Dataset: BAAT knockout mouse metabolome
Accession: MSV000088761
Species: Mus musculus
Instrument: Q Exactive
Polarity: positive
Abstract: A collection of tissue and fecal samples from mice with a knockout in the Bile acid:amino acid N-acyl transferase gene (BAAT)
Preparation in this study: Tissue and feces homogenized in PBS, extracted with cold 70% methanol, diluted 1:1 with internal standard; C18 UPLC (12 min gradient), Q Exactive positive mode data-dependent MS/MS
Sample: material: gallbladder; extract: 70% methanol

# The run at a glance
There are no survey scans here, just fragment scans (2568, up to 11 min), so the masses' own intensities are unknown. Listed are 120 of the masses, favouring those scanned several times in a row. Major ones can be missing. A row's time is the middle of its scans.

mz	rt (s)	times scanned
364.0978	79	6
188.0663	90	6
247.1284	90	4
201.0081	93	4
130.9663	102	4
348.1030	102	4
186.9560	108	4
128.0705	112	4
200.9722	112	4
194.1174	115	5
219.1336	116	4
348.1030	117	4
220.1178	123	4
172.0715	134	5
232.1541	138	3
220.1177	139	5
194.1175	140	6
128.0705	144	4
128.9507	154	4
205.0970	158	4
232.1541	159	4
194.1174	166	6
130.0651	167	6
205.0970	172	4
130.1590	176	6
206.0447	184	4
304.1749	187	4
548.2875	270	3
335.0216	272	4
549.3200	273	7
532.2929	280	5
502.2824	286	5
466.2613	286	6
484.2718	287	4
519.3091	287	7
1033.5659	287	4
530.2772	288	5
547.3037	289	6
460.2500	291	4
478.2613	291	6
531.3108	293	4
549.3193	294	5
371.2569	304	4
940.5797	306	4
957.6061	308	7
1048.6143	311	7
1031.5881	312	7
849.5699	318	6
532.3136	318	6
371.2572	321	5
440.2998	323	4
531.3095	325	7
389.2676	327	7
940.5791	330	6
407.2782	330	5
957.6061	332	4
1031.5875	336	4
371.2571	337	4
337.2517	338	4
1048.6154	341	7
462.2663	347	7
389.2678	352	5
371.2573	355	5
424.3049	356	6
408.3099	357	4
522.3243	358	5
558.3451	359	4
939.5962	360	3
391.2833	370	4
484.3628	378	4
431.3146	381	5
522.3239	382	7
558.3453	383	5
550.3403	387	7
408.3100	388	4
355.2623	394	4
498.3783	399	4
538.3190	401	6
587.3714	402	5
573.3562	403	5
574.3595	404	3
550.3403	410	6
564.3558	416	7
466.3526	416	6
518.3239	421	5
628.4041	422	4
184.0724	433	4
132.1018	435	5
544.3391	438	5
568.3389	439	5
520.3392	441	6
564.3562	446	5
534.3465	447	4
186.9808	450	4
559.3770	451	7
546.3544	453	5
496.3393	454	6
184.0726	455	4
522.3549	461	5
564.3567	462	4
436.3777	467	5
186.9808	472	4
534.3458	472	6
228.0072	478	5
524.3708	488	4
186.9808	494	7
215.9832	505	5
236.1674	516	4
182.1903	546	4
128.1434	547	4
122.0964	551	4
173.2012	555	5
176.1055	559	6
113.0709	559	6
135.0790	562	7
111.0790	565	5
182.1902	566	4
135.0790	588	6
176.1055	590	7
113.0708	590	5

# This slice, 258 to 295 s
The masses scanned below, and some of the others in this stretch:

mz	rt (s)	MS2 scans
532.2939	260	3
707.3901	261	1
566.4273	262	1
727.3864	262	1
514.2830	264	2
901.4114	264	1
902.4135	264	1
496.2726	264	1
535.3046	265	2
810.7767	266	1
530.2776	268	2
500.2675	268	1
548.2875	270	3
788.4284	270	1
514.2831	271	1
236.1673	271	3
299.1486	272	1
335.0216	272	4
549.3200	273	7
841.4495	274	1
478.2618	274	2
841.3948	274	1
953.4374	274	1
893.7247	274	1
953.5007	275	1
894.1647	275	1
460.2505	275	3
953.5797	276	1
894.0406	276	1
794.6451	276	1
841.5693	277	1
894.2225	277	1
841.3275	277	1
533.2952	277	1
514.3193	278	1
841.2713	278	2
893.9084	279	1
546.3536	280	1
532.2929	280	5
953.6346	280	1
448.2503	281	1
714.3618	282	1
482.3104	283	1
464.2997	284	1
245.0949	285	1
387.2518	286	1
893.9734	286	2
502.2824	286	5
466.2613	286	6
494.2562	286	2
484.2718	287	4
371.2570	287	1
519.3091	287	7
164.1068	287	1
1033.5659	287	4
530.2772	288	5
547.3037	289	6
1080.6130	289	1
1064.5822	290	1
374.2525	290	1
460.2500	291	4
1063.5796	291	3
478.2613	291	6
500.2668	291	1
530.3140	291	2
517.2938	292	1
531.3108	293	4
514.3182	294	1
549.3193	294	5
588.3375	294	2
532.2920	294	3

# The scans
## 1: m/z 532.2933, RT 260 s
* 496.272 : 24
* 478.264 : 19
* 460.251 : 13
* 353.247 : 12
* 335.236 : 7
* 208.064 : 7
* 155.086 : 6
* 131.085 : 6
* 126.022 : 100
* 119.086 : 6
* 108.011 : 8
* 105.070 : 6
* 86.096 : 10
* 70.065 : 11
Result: C26H46NO8S+; most likely C26H45NO8S as [M+H]+. No structure assigned. Class: Steroids and steroid derivatives.
Ranked candidates for C26H45NO8S [M+H]+: 9% CC(CCC(=O)NCCS(=O)(=O)O)C1CCC2C3C(O)CC4C(O)C(O)CCC4(C)C3CC(O)C12C; 5% CC(CCC(=O)NCCS(=O)(=O)O)C1CCC2(O)C3C(O)CC4CC(O)CC(O)C4(C)C3CCC12C; 5% CC(CC(O)C(=O)NCCS(=O)(=O)O)C1CC(O)C2C3C(O)CC4CC(O)CCC4(C)C3CCC12C; 3% CC(CCC(=O)NCCS(=O)(=O)O)C1CCC2C3C(O)C(O)C4CC(O)CCC4(C)C3CC(O)C12C (in silico); 78% not listed
Peaks: 70.065 C4H8N+; 86.096 C5H12N+; 105.070 C8H9+; 108.011 C2H6NO2S+; 119.086 C9H11+; 126.022 C2H8NO3S+; 131.085 C10H11+; 155.086 C12H11+; 208.064 C7H14NO4S+; 335.236 C24H31O+; 353.247 C24H33O2+; 460.251 C26H38NO4S+; 478.264 C26H40NO5S+ (loss of 3 H2O); 496.272 C26H42NO6S+ (loss of 2 H2O)

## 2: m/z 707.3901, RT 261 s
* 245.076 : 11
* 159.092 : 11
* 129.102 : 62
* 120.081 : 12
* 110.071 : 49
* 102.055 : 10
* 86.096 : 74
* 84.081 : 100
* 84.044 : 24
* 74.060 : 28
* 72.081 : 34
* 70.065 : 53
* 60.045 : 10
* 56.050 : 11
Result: Ion formula probably C32H56N6NaO10+. This ion alone may not settle the call.
Peaks: 56.050 C3H6N+; 60.045 C2H6NO+; 70.065 C4H8N+; 72.081 C4H10N+; 74.060 C3H8NO+; 84.044 C4H6NO+; 84.081 C5H10N+; 86.096 C5H12N+; 102.055 C4H8NO2+; 110.071 C5H8N3+; 120.081 C8H10N+; 129.102 C6H13N2O+; 159.092 C10H11N2+

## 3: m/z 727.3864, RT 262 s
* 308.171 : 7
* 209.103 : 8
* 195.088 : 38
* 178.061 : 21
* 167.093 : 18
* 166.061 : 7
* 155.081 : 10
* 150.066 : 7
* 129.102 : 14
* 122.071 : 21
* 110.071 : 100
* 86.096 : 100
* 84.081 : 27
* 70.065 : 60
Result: By mass alone: 155.081 C7H11N2O2+, 129.102 C6H13N2O+, 122.071 C6H8N3+, 110.071 C5H8N3+, 86.096 C5H12N+, 84.081 C5H10N+, 70.065 C4H8N+. Often a marker: 110.071 (histidine immonium), 86.096 (leucine or isoleucine immonium), 84.081 (lysine or pipecolate immonium); isomers are possible. Tentative formulas, best first: C33H55N6O12+ 0.18.

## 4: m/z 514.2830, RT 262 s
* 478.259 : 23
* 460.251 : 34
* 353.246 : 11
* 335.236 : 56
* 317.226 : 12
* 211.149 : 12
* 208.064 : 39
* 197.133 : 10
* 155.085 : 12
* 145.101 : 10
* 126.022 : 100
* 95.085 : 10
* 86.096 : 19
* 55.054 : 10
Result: Composition C26H44NO7S+; not identified further.
Peaks: 55.054 C4H7+; 86.096 C5H12N+; 95.085 C7H11+; 126.022 C2H8NO3S+; 145.101 C11H13+; 155.085 C12H11+; 197.133 C15H17+; 208.064 C7H14NO4S+; 211.149 C16H19+; 317.226 C24H29+; 335.236 C24H31O+; 353.246 C24H33O2+; 460.251 C26H38NO4S+ (loss of 3 H2O)

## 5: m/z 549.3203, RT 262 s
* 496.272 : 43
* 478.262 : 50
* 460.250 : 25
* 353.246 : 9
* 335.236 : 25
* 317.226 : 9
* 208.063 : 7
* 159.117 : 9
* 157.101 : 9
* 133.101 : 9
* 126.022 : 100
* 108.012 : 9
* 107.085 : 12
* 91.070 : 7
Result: C26H49N2O8S+; most likely C26H45NO8S as [M+NH4]+. No structure assigned. Class: Steroids and steroid derivatives.
Ranked candidates for C26H45NO8S [M+NH4]+: 7% CC(CCC(=O)NCCS(=O)(=O)O)C1CCC2(O)C3C(O)CC4CC(O)CC(O)C4(C)C3CCC12C; 4% CC(CCC(=O)NCCS(=O)(=O)O)C1CCC2C3C(O)CC4C(O)C(O)CCC4(C)C3CC(O)C12C; 89% not listed
Peaks: 107.085 C8H11+; 108.012 C2H6NO2S+; 126.022 C2H8NO3S+; 157.101 C12H13+; 159.117 C12H15+; 208.063 C7H14NO4S+; 317.226 C16H33N2O2S+; 460.250 C26H38NO4S+; 478.262 C26H40NO5S+; 496.272 C26H42NO6S+ (loss of 2 H2O + NH3)

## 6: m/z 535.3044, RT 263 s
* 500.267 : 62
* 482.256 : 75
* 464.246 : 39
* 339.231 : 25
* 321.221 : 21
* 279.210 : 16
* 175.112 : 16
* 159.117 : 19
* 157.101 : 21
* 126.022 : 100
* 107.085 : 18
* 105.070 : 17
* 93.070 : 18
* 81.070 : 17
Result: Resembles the [M+NH4]+ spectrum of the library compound (CC(CCC(=O)O)C1CCC2C3C(O)CC4CC(NCCS(=O)(=O)O)CCC4(C)C3CC(O)C12C, m/z 533.3255); the precursor differs by +O -CH2. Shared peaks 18, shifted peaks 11. That gives C25H43NO8S ([M+NH4]+). The scaffold is a hypothesis.
Peaks: 81.070 C6H9+; 93.070 C7H9+; 105.070 C8H9+; 107.085 C8H11+; 126.022 C2H8NO3S+; 157.101 C12H13+; 159.117 C12H15+; 175.112 C12H15O+; 464.246 C25H38NO5S+; 482.256 C25H40NO6S+ (loss of 2 H2O + NH3); 500.267 C25H42NO7S+ (loss of H2O + NH3)

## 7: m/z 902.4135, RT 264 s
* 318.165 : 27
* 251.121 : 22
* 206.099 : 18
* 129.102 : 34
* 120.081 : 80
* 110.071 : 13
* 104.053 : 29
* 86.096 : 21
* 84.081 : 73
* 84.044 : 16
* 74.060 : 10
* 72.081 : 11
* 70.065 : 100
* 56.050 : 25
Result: By mass alone: 129.102 C6H13N2O+, 120.081 C8H10N+, 110.071 C5H8N3+, 86.096 C5H12N+, 84.081 C5H10N+, 84.044 C4H6NO+, 74.060 C3H8NO+, 72.081 C4H10N+, 70.065 C4H8N+, 56.050 C3H6N+. Often a marker: 120.081 (phenylalanine immonium), 86.096 (leucine or isoleucine immonium), 84.081 (lysine or pipecolate immonium); isomers are possible.

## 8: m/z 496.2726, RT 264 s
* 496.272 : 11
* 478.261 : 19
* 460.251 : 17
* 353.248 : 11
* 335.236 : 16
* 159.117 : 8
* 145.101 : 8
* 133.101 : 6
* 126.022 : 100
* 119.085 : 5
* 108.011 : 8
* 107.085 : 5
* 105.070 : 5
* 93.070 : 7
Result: Composition C26H42NO6S+; not identified further.
Peaks: 93.070 C7H9+; 105.070 C8H9+; 107.085 C8H11+; 108.011 C2H6NO2S+; 119.085 C9H11+; 126.022 C2H8NO3S+; 145.101 C11H13+; 159.117 C12H15+; 335.236 C24H31O+; 353.248 C24H33O2+; 460.251 C26H38NO4S+ (loss of 2 H2O); 478.261 C26H40NO5S+ (loss of H2O); 496.272 precursor

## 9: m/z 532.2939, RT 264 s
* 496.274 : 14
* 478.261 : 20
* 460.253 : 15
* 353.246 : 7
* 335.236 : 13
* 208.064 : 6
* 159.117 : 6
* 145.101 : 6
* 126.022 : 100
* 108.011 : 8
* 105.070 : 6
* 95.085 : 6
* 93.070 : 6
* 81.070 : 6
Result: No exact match. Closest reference: taurohyocholic acid, CC(CCC(=O)NCCS(=O)(=O)O)C1CCC2C3C(O)C(O)C4CC(O)CCC4(C)C3CCC12C ([M+H]+ 516.2990), shifted by +15.9949 (+O). 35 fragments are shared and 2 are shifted. Ion C26H46NO8S+, neutral C26H45NO8S. The formula is firmer than the structure.
Peaks: 81.070 C6H9+; 93.070 C7H9+; 95.085 C7H11+; 105.070 C8H9+; 108.011 C2H6NO2S+; 126.022 C2H8NO3S+; 145.101 C11H13+; 159.117 C12H15+; 208.064 C7H14NO4S+; 335.236 C24H31O+; 353.246 C24H33O2+

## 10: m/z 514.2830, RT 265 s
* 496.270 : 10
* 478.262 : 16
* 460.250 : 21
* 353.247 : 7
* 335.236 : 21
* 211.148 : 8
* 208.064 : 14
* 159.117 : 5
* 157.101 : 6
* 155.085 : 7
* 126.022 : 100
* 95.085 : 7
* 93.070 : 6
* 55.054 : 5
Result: C26H44NO7S+; most likely C26H43NO7S as [M+H]+. No structure assigned.
Ranked candidates for C26H43NO7S [M+H]+: 7% 7-oxo-taurodeoxycholate, CC(CCC(=O)NCCS(=O)(=O)O)C1CCC2C3C(=O)CC4CC(O)CCC4(C)C3CC(O)C12C; 6% CC(CCC(=O)NCCS(=O)(=O)O)C1CCC2C3C(=O)C(O)C4CC(O)CCC4(C)C3CCC12C (in silico); 87% not listed
Peaks: 55.054 C4H7+; 93.070 C7H9+; 95.085 C7H11+; 126.022 C2H8NO3S+; 155.085 C12H11+; 157.101 C12H13+; 159.117 C12H15+; 208.064 C7H14NO4S+; 211.148 C16H19+; 335.236 C24H31O+; 353.247 C24H33O2+; 460.250 C26H38NO4S+ (loss of 3 H2O); 478.262 C26H40NO5S+ (loss of 2 H2O)

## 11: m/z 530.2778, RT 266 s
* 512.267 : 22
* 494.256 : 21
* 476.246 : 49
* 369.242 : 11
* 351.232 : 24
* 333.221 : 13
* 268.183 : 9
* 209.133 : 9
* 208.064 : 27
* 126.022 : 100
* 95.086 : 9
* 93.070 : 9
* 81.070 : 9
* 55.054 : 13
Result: C26H44NO8S+; most likely C26H43NO8S as [M+H]+. No structure assigned.
Peaks: 55.054 C4H7+; 81.070 C6H9+; 93.070 C7H9+; 95.086 C7H11+; 126.022 C2H8NO3S+; 208.064 C7H14NO4S+; 209.133 C16H17+; 333.221 C24H29O+; 351.232 C24H31O2+; 369.242 C24H33O3+; 476.246 C26H38NO5S+ (loss of 3 H2O); 494.256 C26H40NO6S+ (loss of 2 H2O); 512.267 C26H42NO7S+ (loss of H2O)

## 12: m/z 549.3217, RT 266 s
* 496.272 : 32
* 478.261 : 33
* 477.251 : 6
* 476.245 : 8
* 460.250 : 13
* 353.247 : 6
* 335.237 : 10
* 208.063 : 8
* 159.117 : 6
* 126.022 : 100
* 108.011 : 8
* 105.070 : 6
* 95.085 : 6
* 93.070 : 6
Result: C26H49N2O8S+; most likely C26H45NO8S as [M+NH4]+. No structure assigned. Class: Steroids and steroid derivatives.
Ranked candidates for C26H45NO8S [M+NH4]+: 7% CC(CCC(=O)NCCS(=O)(=O)O)C1CCC2(O)C3C(O)CC4CC(O)CC(O)C4(C)C3CCC12C; 4% CC(CCC(=O)NCCS(=O)(=O)O)C1CCC2C3C(O)CC4C(O)C(O)CCC4(C)C3CC(O)C12C; 89% not listed
Peaks: 93.070 C7H9+; 95.085 C7H11+; 105.070 C8H9+; 108.011 C2H6NO2S+; 126.022 C2H8NO3S+; 159.117 C12H15+; 208.063 C7H14NO4S+; 460.250 C26H38NO4S+; 477.251 C23H41O8S+ (loss of C3H8N2); 478.261 C26H40NO5S+; 496.272 C26H42NO6S+ (loss of 2 H2O + NH3)

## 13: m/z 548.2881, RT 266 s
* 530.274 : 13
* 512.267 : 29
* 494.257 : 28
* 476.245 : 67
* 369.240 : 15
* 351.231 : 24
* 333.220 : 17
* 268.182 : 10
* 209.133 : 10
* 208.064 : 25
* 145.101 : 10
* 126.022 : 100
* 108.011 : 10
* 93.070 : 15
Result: C26H46NO9S+; most likely C26H45NO9S as [M+H]+. No structure assigned.
Ranked candidates for C26H45NO9S [M+H]+: 10% CC(CCC(=O)NCCS(=O)(=O)O)C1C(O)C(O)C2C3CC(O)C4(O)CC(O)CCC4(C)C3CCC12C (in silico); 3% CC(CCC(=O)NCCS(=O)(=O)O)C1CCC2C3C(O)C(O)C4CC(O)C(O)CC4(C)C3CC(O)C12C (in silico); 87% not listed
Peaks: 93.070 C7H9+; 108.011 C2H6NO2S+; 126.022 C2H8NO3S+; 145.101 C11H13+; 208.064 C7H14NO4S+; 209.133 C16H17+; 268.182 C19H24O+•; 333.220 C24H29O+; 351.231 C24H31O2+; 369.240 C24H33O3+; 476.245 C26H38NO5S+; 494.257 C26H40NO6S+ (loss of 3 H2O); 512.267 C26H42NO7S+ (loss of 2 H2O)

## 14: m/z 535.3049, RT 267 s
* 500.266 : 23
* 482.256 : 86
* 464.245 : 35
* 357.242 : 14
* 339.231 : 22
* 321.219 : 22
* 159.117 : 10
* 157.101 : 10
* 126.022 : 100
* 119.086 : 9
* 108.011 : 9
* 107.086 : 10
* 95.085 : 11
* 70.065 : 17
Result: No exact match. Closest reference: a known compound, CC(CCC(=O)O)C1CCC2C3C(O)CC4CC(NCCS(=O)(=O)O)CCC4(C)C3CC(O)C12C ([M+NH4]+ 533.3255), shifted by +1.9793 (+O -CH2). 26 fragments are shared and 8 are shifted. That gives C25H43NO8S ([M+NH4]+). The link is tentative.
Peaks: 95.085 C7H11+; 107.086 C8H11+; 108.011 C2H6NO2S+; 119.086 C9H11+; 126.022 C2H8NO3S+; 157.101 C12H13+; 159.117 C12H15+; 357.242 C23H33O3+; 464.245 C25H38NO5S+; 482.256 C25H40NO6S+ (loss of 2 H2O + NH3); 500.266 C25H42NO7S+ (loss of H2O + NH3)

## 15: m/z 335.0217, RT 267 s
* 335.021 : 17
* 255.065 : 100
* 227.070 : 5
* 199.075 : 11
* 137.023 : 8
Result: C15H11O7S+; most likely C15H10O7S as [M+H]+. No structure assigned.
Ranked candidates for C15H10O7S [M+H]+: 19% [3-(4-hydroxyphenyl)-4-oxochromen-7-yl] hydrogen sulfate, O=c1c(-c2ccc(O)cc2)coc2cc(OS(=O)(=O)O)ccc12; 12% Daidzein 4'-sulfate, O=c1c(-c2ccc(OS(=O)(=O)O)cc2)coc2cc(O)ccc12; 69% not listed
Peaks: 137.023 C7H5O3+ (loss of C8H6O4S); 199.075 C13H11O2+ (loss of C2O5S); 227.070 C14H11O3+ (loss of CO4S); 255.065 C15H11O4+ (loss of SO3); 335.021 precursor

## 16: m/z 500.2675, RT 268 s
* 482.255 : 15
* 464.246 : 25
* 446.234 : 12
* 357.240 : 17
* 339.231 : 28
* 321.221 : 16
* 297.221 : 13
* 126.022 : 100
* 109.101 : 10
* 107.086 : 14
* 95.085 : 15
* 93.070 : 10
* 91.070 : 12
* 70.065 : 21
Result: Elutes with scan 6, and together they fit one molecule, C25H43NO8S, as [M+NH4]+ there and [M+H-H2O]+ here. The ion is then C25H42NO7S+.
Ranked candidates for C25H41NO7S [M+H]+: 13% CC(CC(=O)NCCS(=O)(=O)O)C1CCC2C3C(O)C(O)C4CC(=O)CCC4(C)C3CCC12C (in silico); 3% CC(CC(=O)NCCS(=O)(=O)O)C1CCC2C3CC(=O)C4(O)CC(O)CCC4(C)C3CCC12C (in silico); 84% not listed
Peaks: 70.065 C4H8N+; 93.070 C7H9+; 95.085 C7H11+; 107.086 C8H11+; 109.101 C8H13+; 126.022 C2H8NO3S+; 297.221 C21H29O+; 321.221 C23H29O+; 339.231 C23H31O2+; 464.246 C25H38NO5S+ (loss of 2 H2O); 482.255 C25H40NO6S+ (loss of H2O)

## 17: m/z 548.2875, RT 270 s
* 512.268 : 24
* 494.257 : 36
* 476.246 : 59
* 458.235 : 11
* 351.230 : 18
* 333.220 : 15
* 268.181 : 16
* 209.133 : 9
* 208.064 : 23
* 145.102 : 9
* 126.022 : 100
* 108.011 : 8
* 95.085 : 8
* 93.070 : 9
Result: C26H46NO9S+; most likely C26H45NO9S as [M+H]+. No structure assigned.
Ranked candidates for C26H45NO9S [M+H]+: 10% CC(CCC(=O)NCCS(=O)(=O)O)C1C(O)C(O)C2C3CC(O)C4(O)CC(O)CCC4(C)C3CCC12C (in silico); 3% CC(CCC(=O)NCCS(=O)(=O)O)C1CCC2C3C(O)C(O)C4CC(O)C(O)CC4(C)C3CC(O)C12C (in silico); 87% not listed
Peaks: 93.070 C7H9+; 95.085 C7H11+; 108.011 C2H6NO2S+; 126.022 C2H8NO3S+; 145.102 C11H13+; 208.064 C7H14NO4S+; 209.133 C16H17+; 268.181 C19H24O+•; 333.220 C24H29O+; 351.230 C24H31O2+; 458.235 C26H36NO4S+; 476.246 C26H38NO5S+; 494.257 C26H40NO6S+ (loss of 3 H2O); 512.268 C26H42NO7S+ (loss of 2 H2O)

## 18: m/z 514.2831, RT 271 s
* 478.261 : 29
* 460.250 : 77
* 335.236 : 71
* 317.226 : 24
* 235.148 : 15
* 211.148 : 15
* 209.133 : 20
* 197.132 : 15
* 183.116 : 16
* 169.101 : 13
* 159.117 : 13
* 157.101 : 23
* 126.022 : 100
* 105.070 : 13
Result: Composition C26H44NO7S+; not identified further.
Peaks: 105.070 C8H9+; 126.022 C2H8NO3S+; 157.101 C12H13+; 159.117 C12H15+; 169.101 C13H13+; 183.116 C14H15+; 197.132 C15H17+; 209.133 C16H17+; 211.148 C16H19+; 235.148 C18H19+; 317.226 C24H29+; 335.236 C24H31O+; 460.250 C26H38NO4S+ (loss of 3 H2O); 478.261 C26H40NO5S+ (loss of 2 H2O)

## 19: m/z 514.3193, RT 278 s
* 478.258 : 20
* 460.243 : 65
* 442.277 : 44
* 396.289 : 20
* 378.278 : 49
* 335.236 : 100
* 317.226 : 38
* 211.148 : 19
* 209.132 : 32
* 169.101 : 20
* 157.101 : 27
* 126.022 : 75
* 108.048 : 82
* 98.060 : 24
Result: C27H48NO6S+; most likely C27H47NO6S as [M+H]+. No structure assigned. This scan alone may not settle the call.
Ranked candidates for C27H47NO6S [M+H]+: 10% CC(CCC(=O)NCCS(C)=O)C1CCC2C3C(O)C(O)C4CC(O)CCC4(C)C3CC(O)C12C (in silico); 90% not listed
Peaks: 98.060 C5H8NO+; 108.048 C3H10NOS+; 126.022 C2H8NO3S+; 157.101 C12H13+; 169.101 C13H13+; 209.132 C16H17+; 211.148 C16H19+; 317.226 C24H29+; 335.236 C24H31O+; 378.278 C26H36NO+; 396.289 C26H38NO2+; 442.277 C27H40NO2S+

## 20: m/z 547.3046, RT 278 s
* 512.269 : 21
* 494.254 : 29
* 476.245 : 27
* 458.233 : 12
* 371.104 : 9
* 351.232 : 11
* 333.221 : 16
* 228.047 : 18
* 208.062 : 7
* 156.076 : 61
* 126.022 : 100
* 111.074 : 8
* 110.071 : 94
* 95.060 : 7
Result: C26H47N2O8S+; most likely C26H43NO8S as [M+NH4]+. No structure assigned. This scan alone may not settle the call.
Ranked candidates for C26H43NO8S [M+NH4]+: 14% CC(C=CC(=O)NCCS(=O)(=O)O)C1CCC2C3C(O)C(O)C4CC(O)CCC4(C)C3CC(O)C12C; 4% CC(CC(O)C(=O)NCCS(=O)(=O)O)C1CCC2C3C(=O)CC4CC(O)CCC4(C)C3CC(O)C12C (in silico); 82% not listed
Peaks: 95.060 C5H7N2+; 126.022 C2H8NO3S+; 228.047 C13H10NOS+; 458.233 C23H38O7S+•; 476.245 C26H38NO5S+; 512.269 C26H42NO7S+ (loss of H2O + NH3)

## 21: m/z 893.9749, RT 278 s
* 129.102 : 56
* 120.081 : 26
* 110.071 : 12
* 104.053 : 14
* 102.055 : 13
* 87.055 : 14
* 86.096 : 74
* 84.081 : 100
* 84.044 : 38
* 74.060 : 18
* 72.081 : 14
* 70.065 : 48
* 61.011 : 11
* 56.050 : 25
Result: By mass alone: 129.102 C6H13N2O+, 120.081 C8H10N+, 110.071 C5H8N3+, 102.055 C4H8NO2+, 87.055 C3H7N2O+, 86.096 C5H12N+, 84.081 C5H10N+, 84.044 C4H6NO+, 74.060 C3H8NO+, 72.081 C4H10N+, 70.065 C4H8N+, 56.050 C3H6N+. Often a marker: 120.081 (phenylalanine immonium), 86.096 (leucine or isoleucine immonium), 84.081 (lysine or pipecolate immonium); isomers are possible.

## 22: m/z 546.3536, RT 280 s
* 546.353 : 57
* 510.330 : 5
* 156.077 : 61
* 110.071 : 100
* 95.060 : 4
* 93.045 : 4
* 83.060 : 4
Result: C30H48N3O6+; most likely C30H47N3O6 as [M+H]+. No structure assigned.
Ranked candidates for C30H47N3O6 [M+H]+: 14% His-CA, CC(CCC(=O)NC(Cc1cnc[nH]1)C(=O)O)C1CCC2C3C(O)CC4CC(O)CCC4(C)C3CC(O)C12C; 8% His-bMCA, CC(CCC(=O)NC(Cc1cnc[nH]1)C(=O)O)C1CCC2C3C(O)C(O)C4CC(O)CCC4(C)C3CCC12C (in silico); 78% not listed
Peaks: 83.060 C4H7N2+; 93.045 C5H5N2+; 95.060 C5H7N2+; 110.071 C5H8N3+; 156.077 C6H10N3O2+; 510.330 C30H44N3O4+ (loss of 2 H2O); 546.353 precursor

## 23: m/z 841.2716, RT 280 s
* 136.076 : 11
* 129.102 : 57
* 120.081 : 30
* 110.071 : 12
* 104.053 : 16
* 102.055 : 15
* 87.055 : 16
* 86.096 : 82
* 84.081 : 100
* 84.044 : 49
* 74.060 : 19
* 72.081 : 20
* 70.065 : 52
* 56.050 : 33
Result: By mass alone: 136.076 C8H10NO+, 129.102 C6H13N2O+, 120.081 C8H10N+, 110.071 C5H8N3+, 102.055 C4H8NO2+, 87.055 C3H7N2O+, 86.096 C5H12N+, 84.081 C5H10N+, 84.044 C4H6NO+, 74.060 C3H8NO+, 72.081 C4H10N+, 70.065 C4H8N+, 56.050 C3H6N+. Often a marker: 120.081 (phenylalanine immonium), 86.096 (leucine or isoleucine immonium), 84.081 (lysine or pipecolate immonium); isomers are possible.

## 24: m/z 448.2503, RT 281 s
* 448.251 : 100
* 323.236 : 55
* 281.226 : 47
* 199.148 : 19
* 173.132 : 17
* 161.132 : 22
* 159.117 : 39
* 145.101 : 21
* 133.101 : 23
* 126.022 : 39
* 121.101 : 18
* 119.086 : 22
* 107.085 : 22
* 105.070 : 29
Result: Composition C25H38NO4S+; not identified further. Class: Steroids and steroid derivatives.
Peaks: 105.070 C8H9+; 107.085 C8H11+; 119.086 C9H11+; 121.101 C9H13+; 126.022 C2H8NO3S+; 145.101 C11H13+; 159.117 C12H15+; 161.132 C12H17+; 173.132 C13H17+; 199.148 C15H19+; 281.226 C21H29+ (loss of C4H9NO4S); 323.236 C23H31O+ (loss of C2H7NO3S); 448.251 precursor

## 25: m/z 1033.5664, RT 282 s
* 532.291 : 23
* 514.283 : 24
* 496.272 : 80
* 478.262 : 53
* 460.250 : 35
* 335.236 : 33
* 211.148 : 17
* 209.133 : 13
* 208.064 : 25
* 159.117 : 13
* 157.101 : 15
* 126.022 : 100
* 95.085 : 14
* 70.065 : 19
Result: By mass alone: 159.117 C12H15+, 157.101 C12H13+, 95.085 C7H11+, 70.065 C4H8N+. Often a marker: 70.065 (proline immonium); isomers are possible.

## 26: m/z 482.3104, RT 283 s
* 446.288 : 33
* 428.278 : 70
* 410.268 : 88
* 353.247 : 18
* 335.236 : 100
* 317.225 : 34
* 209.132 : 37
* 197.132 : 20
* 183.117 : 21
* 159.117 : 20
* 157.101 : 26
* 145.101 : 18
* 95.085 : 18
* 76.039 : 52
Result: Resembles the [M+H]+ spectrum of glycocholic acid (CC(CCC(=O)NCC(=O)O)C1CCC2C3C(O)CC4CC(O)CCC4(C)C3CC(O)C12C, m/z 466.3163); the precursor differs by +O. (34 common, 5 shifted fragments) Likely C26H43NO7, observed as [M+H]+. Reads as an extra oxygen (hydroxylated or oxidized form). The link is tentative.
Peaks: 76.039 C2H6NO2+; 95.085 C7H11+; 145.101 C11H13+; 157.101 C12H13+; 159.117 C12H15+; 183.117 C14H15+; 197.132 C15H17+; 209.132 C16H17+; 335.236 C24H31O+; 353.247 C24H33O2+; 428.278 C26H38NO4+ (loss of 3 H2O); 446.288 C26H40NO5+ (loss of 2 H2O)

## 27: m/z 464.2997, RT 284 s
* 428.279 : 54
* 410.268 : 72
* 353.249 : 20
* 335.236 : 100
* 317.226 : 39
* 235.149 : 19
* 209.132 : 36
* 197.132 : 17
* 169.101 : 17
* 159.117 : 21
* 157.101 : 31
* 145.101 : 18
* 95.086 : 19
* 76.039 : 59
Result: Comes out with scan 26, and the two masses fit one molecule, C26H43NO7, as [M+H]+ there and [M+H-H2O]+ here. From this scan alone: [M+H]+ of C26H41NO6; a weak lead is 7-oxo-glycodeoxycholate, CC(CCC(=O)NCC(=O)O)C1CCC2C3C(=O)CC4CC(O)CCC4(C)C3CC(O)C12C or something close to it.
Ranked candidates for C26H41NO6 [M+H]+: 34% 7-oxo-glycodeoxycholate, CC(CCC(=O)NCC(=O)O)C1CCC2C3C(=O)CC4CC(O)CCC4(C)C3CC(O)C12C; 66% not listed
Peaks: 76.039 C2H6NO2+; 95.086 C7H11+; 145.101 C11H13+; 157.101 C12H13+; 159.117 C12H15+; 169.101 C13H13+; 197.132 C15H17+; 209.132 C16H17+; 235.149 C18H19+; 317.226 C24H29+; 335.236 C24H31O+; 353.249 C24H33O2+; 410.268 C26H36NO3+ (loss of 3 H2O); 428.279 C26H38NO4+ (loss of 2 H2O)

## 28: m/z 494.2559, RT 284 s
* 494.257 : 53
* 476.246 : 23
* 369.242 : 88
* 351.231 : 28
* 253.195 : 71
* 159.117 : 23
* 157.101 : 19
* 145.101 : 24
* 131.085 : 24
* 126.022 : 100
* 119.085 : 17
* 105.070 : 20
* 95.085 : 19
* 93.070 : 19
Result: Appears at about the same time as scan 20, and the two masses fit one molecule, C26H43NO8S, as [M+NH4]+ there and [M+H-2H2O]+ here. The ion is then C26H40NO6S+.
Peaks: 93.070 C7H9+; 95.085 C7H11+; 105.070 C8H9+; 119.085 C9H11+; 126.022 C2H8NO3S+; 131.085 C10H11+; 145.101 C11H13+; 157.101 C12H13+; 159.117 C12H15+; 253.195 C19H25+; 351.231 C24H31O2+; 369.242 C24H33O3+ (loss of C2H7NO3S); 476.246 C26H38NO5S+ (loss of H2O); 494.257 precursor

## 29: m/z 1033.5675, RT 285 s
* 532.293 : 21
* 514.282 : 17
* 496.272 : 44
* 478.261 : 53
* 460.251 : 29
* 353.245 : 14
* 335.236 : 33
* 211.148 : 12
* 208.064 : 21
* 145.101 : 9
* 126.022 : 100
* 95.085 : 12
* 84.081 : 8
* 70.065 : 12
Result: Ion formula probably C50H78N10NaO12+. This ion alone may not settle the call.
Peaks: 70.065 C4H8N+; 84.081 C5H10N+; 95.085 C7H11+; 145.101 C11H13+; 208.064 C13H8N2O+•; 211.148 C16H19+; 335.236 C24H31O+

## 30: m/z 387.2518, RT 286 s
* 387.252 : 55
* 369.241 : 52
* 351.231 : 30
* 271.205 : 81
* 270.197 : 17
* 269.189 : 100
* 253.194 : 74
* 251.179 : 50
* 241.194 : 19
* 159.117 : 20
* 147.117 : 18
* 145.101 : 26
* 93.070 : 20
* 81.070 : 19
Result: Level 3: related to the [M+H-H2O]+ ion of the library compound, CC1(C(=O)O)CCCC2(C)C1CCC13CC(CCC21)C1(CO)OC31, with +C4H6O (+70.0419 Da). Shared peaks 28, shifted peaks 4. Ion formula C24H35O4+. The link is tentative.
Peaks: 81.070 C6H9+; 93.070 C7H9+; 145.101 C11H13+; 147.117 C11H15+; 159.117 C12H15+; 241.194 C18H25+ (loss of C6H10O4); 253.194 C19H25+ (loss of C5H10O4); 269.189 C19H25O+ (loss of C5H10O3); 271.205 C19H27O+ (loss of C5H8O3); 351.231 C24H31O2+ (loss of 2 H2O); 369.241 C24H33O3+ (loss of H2O); 387.252 precursor

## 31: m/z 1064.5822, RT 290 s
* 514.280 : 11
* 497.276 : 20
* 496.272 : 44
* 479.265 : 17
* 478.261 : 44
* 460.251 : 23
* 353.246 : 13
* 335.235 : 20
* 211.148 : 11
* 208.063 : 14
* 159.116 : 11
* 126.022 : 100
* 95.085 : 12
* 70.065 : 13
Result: Ion formula probably C52H91N2O16S2+. What was isolated is the M+1 isotope of that ion.

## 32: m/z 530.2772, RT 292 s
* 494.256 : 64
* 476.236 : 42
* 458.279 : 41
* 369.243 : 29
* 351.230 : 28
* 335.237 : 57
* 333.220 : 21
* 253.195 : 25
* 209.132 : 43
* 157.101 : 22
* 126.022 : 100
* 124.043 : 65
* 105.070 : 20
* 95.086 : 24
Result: This mass peaks at the same time as that of scan 20, and together they fit one molecule, C26H43NO8S, as [M+NH4]+ there and [M+H]+ here. That would make the ion C26H44NO8S+.
Ranked candidates for C26H43NO8S [M+H]+: 10% CC(C=CC(=O)NCCS(=O)(=O)O)C1CCC2C3C(O)C(O)C4CC(O)CCC4(C)C3CC(O)C12C; 90% not listed
Peaks: 95.086 C7H11+; 105.070 C8H9+; 124.043 C3H10NO2S+; 126.022 C2H8NO3S+; 157.101 C12H13+; 209.132 C16H17+; 253.195 C19H25+; 333.220 C24H29O+; 335.237 C24H31O+; 351.230 C24H31O2+; 369.243 C24H33O3+; 494.256 C26H40NO6S+ (loss of 2 H2O)

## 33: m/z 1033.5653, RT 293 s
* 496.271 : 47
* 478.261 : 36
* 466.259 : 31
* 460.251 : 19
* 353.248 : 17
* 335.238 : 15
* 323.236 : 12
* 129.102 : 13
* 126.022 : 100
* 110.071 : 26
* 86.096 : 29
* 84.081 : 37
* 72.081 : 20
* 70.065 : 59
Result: C50H78N10NaO12+; most likely C25H39N5O6 as [2M+Na]+. No structure assigned. This ion alone may not settle the call.
Peaks: 70.065 C4H8N+; 72.081 C4H10N+; 84.081 C5H10N+; 86.096 C5H12N+; 110.071 C5H8N3+; 129.102 C6H13N2O+; 323.236 C23H31O+

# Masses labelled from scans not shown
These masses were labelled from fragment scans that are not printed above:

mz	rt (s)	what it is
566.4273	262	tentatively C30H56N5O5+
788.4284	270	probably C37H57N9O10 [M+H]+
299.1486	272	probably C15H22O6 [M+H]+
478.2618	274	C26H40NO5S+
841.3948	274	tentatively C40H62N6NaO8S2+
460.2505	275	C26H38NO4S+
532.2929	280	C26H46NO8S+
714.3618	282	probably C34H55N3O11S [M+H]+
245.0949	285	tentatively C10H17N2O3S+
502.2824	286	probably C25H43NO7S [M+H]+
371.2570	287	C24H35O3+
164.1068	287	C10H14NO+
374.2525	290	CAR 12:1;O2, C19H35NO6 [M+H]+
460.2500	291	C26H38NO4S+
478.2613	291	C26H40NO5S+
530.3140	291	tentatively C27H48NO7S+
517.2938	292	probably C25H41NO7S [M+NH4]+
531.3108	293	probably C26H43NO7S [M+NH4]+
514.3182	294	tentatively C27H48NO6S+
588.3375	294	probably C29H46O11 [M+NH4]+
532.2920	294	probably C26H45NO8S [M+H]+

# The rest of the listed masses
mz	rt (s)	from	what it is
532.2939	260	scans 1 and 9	probably C26H45NO8S [M+H]+
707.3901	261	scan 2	tentatively C32H56N6NaO10+
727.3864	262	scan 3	no label
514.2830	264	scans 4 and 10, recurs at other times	probably C26H43NO7S [M+H]+ (perhaps background, or a peak's tail)
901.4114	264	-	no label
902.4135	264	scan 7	no label
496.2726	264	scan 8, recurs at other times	C26H42NO6S+ (perhaps background, or a peak's tail)
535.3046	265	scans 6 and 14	probably C25H43NO8S [M+NH4]+
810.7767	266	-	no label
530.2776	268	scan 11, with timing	probably [M+H-H2O]+ of the molecule that gives 548.2875 (C26H45NO9S)
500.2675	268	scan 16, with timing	probably [M+H-H2O]+ of the molecule that gives 535.3046 (C25H43NO8S)
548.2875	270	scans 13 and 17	probably C26H45NO9S [M+H]+
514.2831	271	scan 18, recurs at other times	C26H44NO7S+ (perhaps background, or a peak's tail)
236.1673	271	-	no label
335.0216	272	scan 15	probably C15H10O7S [M+H]+
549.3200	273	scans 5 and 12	probably C26H45NO8S [M+NH4]+
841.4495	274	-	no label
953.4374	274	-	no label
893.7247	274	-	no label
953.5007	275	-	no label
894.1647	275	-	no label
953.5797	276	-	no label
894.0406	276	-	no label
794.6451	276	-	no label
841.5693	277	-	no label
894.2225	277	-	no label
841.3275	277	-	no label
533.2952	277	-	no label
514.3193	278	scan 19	probably C27H47NO6S [M+H]+
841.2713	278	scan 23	no label
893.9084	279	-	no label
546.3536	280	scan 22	probably C30H47N3O6 [M+H]+
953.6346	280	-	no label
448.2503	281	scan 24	C25H38NO4S+
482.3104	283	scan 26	probably C26H43NO7 [M+H]+
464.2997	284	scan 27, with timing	tentatively 7-oxo-glycodeoxycholate or an isomer, C26H41NO6 [M+H]+, though it may just be [M+H-H2O]+ of the molecule that gives 482.3104 (C26H43NO7)
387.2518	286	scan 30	C24H35O4+
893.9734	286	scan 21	no label
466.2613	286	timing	probably [M+H-2H2O]+ of the molecule that gives 502.2824 (C25H43NO7S)
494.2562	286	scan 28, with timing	probably [M+H-2H2O]+ of the molecule that gives 530.2772 (C26H43NO8S)
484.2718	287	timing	probably [M+H-H2O]+ of the molecule that gives 502.2824 (C25H43NO7S)
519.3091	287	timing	probably [M+NH4]+ of the molecule that gives 502.2824 (C25H43NO7S)
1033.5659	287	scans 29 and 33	probably C25H39N5O6 [2M+Na]+
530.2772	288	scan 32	probably C26H43NO8S [M+H]+
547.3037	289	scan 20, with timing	probably [M+NH4]+ of the molecule that gives 530.2772 (C26H43NO8S)
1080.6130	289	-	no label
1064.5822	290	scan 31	perhaps an isotope peak of C52H91N2O16S2+
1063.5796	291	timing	probably [2M+H]+ of the molecule that gives 532.2920 (C26H45NO8S)
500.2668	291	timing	probably [M+H]+ of the molecule that gives 517.2938 (C25H41NO7S)
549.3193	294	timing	probably [M+NH4]+ of the molecule that gives 532.2920 (C26H45NO8S)

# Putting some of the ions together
- At 265 s, 2 masses probably come from one molecule, C25H43NO8S: 535.3046 [M+NH4]+ and 500.2675 [M+H-H2O]+.
- At 270 s, 2 masses probably come from one molecule, C26H45NO9S: 548.2875 [M+H]+ and 530.2776 [M+H-H2O]+.
- At 286 s, 4 masses probably come from one molecule, C25H43NO7S: 502.2824 [M+H]+, 519.3091 [M+NH4]+, 484.2718 [M+H-H2O]+ and 466.2613 [M+H-2H2O]+.
- At 288 s, 3 masses probably come from one molecule, C26H43NO8S: 530.2772 [M+H]+, 547.3037 [M+NH4]+ and 494.2562 [M+H-2H2O]+.
- At 292 s, 2 masses probably come from one molecule, C25H41NO7S: 517.2938 [M+NH4]+ and 500.2668 [M+H]+.
- At 294 s, 3 masses probably come from one molecule, C26H45NO8S: 532.2920 [M+H]+, 549.3193 [M+NH4]+ and 1063.5796 [2M+H]+.